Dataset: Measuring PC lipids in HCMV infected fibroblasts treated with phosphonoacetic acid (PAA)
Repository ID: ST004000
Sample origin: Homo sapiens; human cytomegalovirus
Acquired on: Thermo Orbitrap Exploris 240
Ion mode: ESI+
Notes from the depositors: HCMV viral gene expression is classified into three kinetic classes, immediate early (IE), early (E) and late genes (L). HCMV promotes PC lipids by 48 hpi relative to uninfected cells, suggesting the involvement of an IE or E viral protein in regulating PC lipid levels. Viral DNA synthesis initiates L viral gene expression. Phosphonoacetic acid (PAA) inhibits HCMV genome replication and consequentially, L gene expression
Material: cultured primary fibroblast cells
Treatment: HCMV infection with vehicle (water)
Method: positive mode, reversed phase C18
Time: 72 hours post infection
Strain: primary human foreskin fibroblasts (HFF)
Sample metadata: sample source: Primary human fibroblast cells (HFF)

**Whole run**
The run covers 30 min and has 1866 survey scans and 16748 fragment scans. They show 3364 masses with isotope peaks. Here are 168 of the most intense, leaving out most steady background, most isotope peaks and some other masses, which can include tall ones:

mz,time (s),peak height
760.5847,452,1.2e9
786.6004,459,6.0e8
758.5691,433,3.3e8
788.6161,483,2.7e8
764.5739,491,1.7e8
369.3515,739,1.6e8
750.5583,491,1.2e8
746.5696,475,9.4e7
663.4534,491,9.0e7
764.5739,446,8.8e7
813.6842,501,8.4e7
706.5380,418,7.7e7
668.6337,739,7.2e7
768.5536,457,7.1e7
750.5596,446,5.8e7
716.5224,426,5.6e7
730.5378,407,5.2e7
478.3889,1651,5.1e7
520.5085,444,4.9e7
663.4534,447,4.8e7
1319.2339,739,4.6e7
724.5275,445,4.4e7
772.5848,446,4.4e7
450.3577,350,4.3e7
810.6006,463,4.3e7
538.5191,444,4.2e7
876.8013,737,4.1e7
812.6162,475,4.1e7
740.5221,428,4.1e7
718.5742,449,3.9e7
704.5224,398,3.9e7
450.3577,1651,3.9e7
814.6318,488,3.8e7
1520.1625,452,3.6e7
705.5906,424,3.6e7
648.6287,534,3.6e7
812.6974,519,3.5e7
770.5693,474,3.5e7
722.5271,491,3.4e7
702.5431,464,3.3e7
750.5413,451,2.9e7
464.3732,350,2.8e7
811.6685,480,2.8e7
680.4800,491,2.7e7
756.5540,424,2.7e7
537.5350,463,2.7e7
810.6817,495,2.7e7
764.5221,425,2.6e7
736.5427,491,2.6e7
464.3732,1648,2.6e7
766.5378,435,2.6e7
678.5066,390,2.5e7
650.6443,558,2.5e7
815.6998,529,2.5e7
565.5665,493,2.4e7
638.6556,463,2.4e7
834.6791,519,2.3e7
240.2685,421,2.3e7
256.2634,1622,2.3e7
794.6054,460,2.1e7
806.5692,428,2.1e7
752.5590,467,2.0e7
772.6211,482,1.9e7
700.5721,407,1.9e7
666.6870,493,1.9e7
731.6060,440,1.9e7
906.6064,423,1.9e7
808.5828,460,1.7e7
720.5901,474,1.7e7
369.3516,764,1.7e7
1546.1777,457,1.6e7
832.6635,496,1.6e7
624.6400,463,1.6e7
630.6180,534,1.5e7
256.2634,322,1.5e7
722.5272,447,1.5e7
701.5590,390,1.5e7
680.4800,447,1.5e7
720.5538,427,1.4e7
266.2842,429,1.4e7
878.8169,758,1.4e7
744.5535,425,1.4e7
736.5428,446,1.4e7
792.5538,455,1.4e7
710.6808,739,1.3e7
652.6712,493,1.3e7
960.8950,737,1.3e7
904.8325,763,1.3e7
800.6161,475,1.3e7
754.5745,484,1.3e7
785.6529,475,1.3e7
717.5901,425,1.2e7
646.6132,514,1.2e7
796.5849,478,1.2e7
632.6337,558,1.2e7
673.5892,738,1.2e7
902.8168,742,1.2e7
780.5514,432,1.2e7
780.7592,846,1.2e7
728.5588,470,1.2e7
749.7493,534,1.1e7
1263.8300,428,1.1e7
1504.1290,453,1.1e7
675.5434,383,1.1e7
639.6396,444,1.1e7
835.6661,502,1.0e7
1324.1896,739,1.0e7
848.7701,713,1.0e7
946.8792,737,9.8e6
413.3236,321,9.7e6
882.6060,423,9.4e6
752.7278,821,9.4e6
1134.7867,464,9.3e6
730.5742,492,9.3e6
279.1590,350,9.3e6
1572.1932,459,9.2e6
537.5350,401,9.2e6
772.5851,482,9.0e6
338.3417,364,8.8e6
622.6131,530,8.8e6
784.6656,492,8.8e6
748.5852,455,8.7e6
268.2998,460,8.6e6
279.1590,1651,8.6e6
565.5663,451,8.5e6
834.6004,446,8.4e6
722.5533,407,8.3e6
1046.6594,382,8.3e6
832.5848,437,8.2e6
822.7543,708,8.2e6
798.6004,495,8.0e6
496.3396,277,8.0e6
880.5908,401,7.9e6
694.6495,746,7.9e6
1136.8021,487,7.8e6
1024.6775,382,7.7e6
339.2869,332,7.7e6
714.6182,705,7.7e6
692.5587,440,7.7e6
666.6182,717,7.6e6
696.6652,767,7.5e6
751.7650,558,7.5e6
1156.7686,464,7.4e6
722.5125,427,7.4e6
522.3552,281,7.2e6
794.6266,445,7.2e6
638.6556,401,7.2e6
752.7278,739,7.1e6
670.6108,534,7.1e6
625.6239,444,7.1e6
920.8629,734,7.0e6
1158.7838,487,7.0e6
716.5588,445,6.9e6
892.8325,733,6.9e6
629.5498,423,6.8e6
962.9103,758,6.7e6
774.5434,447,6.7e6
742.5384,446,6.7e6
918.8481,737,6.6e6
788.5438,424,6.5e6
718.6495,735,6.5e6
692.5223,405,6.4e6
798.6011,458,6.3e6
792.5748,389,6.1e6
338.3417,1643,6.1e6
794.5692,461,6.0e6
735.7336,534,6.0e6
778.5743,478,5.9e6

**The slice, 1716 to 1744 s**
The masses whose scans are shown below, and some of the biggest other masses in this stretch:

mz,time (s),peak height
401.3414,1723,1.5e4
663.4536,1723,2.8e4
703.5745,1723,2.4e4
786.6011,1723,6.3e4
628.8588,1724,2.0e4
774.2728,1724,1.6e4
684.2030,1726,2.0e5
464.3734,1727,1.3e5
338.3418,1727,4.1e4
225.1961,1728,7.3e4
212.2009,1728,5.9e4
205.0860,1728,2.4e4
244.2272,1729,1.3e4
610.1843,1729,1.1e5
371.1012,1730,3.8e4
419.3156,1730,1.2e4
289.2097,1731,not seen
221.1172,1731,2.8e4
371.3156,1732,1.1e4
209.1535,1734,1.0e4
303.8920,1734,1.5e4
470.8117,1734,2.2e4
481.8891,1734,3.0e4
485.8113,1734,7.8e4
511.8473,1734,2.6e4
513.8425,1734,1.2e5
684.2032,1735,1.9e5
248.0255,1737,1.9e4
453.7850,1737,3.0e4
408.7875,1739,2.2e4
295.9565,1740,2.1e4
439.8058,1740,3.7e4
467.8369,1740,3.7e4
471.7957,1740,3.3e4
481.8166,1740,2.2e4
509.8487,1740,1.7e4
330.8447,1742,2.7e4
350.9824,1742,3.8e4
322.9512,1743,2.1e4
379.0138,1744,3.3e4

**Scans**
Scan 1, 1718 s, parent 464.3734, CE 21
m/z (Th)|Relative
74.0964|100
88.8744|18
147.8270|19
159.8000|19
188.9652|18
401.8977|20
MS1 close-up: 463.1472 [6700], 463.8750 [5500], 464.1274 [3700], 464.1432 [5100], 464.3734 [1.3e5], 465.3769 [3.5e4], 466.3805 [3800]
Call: Ion formula probably C28H50NO4+.

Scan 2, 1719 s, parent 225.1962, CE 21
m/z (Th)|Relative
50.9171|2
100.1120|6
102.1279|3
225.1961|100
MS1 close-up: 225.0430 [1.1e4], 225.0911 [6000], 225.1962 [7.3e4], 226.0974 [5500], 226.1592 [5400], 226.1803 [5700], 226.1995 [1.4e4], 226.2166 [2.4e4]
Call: Likely formula C13H24N2O ([M+H]+, ion C13H25N2O+).
Chance of each structure for C13H24N2O [M+H]+:
  Dicyclohexylurea, O=C(NC1CCCCC1)NC1CCCCC1, p=36%
  not listed, p=64%

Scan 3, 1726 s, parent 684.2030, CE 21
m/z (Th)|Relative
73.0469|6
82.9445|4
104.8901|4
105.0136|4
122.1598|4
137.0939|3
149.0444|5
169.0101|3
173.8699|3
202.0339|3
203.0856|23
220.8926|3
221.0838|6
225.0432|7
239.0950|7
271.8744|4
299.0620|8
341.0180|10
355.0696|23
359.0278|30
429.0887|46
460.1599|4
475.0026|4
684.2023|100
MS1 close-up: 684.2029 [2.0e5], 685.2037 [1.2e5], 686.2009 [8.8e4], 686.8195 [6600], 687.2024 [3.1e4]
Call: Reads as siloxane background ion.

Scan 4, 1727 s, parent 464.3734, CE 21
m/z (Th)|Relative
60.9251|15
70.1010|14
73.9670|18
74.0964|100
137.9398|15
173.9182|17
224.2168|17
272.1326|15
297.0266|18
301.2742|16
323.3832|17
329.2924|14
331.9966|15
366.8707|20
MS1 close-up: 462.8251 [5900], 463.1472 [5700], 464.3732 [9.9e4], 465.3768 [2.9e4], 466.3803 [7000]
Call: Ion formula probably C28H50NO4+. Much of the strong signal is not assigned to this ion.

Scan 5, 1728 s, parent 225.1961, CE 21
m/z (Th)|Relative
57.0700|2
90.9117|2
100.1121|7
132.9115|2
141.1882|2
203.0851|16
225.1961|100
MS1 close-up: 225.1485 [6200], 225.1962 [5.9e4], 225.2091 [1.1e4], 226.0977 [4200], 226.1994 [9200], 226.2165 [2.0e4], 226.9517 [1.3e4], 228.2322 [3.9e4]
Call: Ion formula probably C13H25N2O+. A better scan would help confirm this.

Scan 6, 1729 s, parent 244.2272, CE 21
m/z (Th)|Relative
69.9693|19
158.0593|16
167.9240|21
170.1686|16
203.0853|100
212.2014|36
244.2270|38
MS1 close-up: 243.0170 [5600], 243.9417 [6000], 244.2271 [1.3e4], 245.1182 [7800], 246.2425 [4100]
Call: Ion formula probably C14H30NO2+. This ion alone may not settle the call. Much of the strong signal is not assigned to this ion.

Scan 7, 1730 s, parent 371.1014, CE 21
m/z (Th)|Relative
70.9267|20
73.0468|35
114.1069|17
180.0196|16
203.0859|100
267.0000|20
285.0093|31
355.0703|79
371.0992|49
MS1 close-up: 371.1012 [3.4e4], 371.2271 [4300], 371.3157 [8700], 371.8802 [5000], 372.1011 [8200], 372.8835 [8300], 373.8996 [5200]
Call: Reads as siloxane background ion.

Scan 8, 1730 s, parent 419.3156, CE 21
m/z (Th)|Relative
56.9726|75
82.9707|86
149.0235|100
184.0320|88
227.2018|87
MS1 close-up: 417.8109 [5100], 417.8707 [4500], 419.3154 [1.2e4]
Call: [M+H]+ of C26H42O4; a weak lead is Diisononyl phthalate, CC(C)CCCCCCOC(=O)c1ccccc1C(=O)OCCCCCCC(C)C or something close to it.

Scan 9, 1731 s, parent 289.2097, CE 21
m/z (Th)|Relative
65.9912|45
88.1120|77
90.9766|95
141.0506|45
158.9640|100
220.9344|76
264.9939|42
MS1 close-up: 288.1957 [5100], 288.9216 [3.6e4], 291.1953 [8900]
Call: Reads as inorganic or metal-containing ion.

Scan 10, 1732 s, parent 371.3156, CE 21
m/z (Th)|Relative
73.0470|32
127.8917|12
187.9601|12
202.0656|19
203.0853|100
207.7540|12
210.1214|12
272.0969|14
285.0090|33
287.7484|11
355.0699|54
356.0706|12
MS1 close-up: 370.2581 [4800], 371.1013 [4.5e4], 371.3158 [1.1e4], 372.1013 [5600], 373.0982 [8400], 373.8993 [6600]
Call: Reads as siloxane background ion. The spectrum may be mixed.

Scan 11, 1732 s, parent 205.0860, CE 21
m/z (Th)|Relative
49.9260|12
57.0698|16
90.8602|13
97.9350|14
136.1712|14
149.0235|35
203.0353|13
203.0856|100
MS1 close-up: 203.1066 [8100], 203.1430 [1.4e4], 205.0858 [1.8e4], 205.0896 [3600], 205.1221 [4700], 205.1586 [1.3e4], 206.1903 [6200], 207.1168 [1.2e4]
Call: Ion formula probably C12H13O3+. A better scan would help confirm this. The spectrum may be mixed.

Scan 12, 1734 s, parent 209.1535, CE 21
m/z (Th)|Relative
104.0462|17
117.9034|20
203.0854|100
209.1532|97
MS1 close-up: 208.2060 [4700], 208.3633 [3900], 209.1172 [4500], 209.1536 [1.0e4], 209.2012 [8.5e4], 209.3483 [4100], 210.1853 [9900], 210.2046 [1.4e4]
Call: Ion formula probably C13H21O2+. The spectrum may be mixed.

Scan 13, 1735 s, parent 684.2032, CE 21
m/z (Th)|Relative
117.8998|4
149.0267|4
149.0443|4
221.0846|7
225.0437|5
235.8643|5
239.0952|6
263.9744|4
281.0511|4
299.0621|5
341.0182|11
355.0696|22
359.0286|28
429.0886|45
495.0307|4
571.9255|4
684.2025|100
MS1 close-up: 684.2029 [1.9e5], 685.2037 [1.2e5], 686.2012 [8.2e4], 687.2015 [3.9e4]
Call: Reads as siloxane background ion.

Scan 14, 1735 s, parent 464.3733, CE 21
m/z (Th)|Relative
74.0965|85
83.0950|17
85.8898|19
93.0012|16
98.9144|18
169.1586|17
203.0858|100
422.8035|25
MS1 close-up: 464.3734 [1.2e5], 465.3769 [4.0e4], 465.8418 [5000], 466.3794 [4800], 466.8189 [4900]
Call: Ion formula probably C28H50NO4+.

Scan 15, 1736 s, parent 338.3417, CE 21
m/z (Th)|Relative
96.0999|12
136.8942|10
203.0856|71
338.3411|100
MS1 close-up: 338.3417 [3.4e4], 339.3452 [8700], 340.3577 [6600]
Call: Ion formula probably C22H44NO+. A better scan would help confirm this.

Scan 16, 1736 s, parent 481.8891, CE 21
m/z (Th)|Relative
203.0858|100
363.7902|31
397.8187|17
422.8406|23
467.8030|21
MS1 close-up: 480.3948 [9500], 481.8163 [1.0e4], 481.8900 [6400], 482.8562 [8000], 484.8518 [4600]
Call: Reads as inorganic or metal-containing ion. A better scan would help confirm this. The spectrum may be mixed.

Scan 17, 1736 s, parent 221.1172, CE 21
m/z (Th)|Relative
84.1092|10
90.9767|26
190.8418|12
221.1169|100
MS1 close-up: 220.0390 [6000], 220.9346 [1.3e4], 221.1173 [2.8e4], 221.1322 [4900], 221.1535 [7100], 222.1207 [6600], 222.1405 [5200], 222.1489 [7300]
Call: Ion formula probably C13H17O3+. The spectrum may be mixed.

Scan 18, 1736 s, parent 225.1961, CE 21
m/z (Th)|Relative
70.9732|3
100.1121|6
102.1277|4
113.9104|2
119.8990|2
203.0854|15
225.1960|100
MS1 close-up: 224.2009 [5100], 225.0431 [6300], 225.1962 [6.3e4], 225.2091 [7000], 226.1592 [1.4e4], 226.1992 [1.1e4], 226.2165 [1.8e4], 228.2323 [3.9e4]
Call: The ion is C13H25N2O+. A better scan would help confirm this.

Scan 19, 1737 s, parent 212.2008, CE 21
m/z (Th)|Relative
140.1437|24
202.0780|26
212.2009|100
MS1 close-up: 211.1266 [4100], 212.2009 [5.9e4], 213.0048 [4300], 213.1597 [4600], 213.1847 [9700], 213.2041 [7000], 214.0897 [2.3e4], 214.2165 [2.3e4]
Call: Ion formula probably C13H26NO+.

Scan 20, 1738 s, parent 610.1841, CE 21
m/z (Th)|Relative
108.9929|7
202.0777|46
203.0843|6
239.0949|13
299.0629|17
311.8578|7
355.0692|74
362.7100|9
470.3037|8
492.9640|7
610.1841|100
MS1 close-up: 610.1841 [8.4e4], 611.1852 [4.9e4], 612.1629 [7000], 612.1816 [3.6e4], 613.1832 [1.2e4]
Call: Reads as siloxane background ion.

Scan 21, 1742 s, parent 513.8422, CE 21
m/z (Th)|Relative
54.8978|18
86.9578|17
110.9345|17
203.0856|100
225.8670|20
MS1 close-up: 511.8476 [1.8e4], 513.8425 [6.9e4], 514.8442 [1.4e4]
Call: Reads as inorganic or metal-containing ion.

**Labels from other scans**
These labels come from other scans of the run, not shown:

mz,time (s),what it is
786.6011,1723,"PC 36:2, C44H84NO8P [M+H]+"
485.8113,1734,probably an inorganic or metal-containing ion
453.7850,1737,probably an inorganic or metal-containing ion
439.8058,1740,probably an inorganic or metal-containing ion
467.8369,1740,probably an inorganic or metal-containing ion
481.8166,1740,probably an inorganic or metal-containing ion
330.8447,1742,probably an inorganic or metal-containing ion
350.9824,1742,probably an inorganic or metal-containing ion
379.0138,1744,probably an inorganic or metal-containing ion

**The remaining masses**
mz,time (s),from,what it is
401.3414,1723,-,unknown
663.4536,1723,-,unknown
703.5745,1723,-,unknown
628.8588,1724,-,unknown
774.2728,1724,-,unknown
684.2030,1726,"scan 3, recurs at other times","probably a siloxane background ion (perhaps background, or a peak's tail)"
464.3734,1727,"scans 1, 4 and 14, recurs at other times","tentatively C28H50NO4+ (perhaps background, or a peak's tail)"
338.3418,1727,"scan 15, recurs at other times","tentatively C22H44NO+ (perhaps background, or a peak's tail)"
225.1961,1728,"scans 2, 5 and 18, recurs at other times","probably C13H24N2O [M+H]+ (perhaps background, or a peak's tail)"
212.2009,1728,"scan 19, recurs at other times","tentatively C13H26NO+ (perhaps background, or a peak's tail)"
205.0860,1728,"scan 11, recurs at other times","tentatively C12H13O3+ (the spectrum may be mixed) (perhaps background, or a peak's tail)"
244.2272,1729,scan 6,tentatively C14H30NO2+ (the spectrum may be mixed)
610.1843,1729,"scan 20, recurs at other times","probably a siloxane background ion (perhaps background, or a peak's tail)"
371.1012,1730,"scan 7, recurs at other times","probably a siloxane background ion (perhaps background, or a peak's tail)"
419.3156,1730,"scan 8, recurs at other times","tentatively Diisononyl phthalate or an isomer, C26H42O4 [M+H]+, usually a lab contaminant (perhaps background, or a peak's tail)"
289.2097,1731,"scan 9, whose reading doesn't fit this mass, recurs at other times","unknown (perhaps background, or a peak's tail)"
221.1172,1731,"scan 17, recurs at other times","tentatively C13H17O3+ (the spectrum may be mixed) (perhaps background, or a peak's tail)"
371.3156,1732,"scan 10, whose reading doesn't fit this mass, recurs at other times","unknown (perhaps background, or a peak's tail)"
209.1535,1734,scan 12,tentatively C13H21O2+ (the spectrum may be mixed)
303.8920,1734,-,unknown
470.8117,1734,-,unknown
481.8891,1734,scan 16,probably an inorganic or metal-containing ion
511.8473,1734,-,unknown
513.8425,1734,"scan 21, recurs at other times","probably an inorganic or metal-containing ion (perhaps background, or a peak's tail)"
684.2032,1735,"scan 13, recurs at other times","probably a siloxane background ion (perhaps background, or a peak's tail)"
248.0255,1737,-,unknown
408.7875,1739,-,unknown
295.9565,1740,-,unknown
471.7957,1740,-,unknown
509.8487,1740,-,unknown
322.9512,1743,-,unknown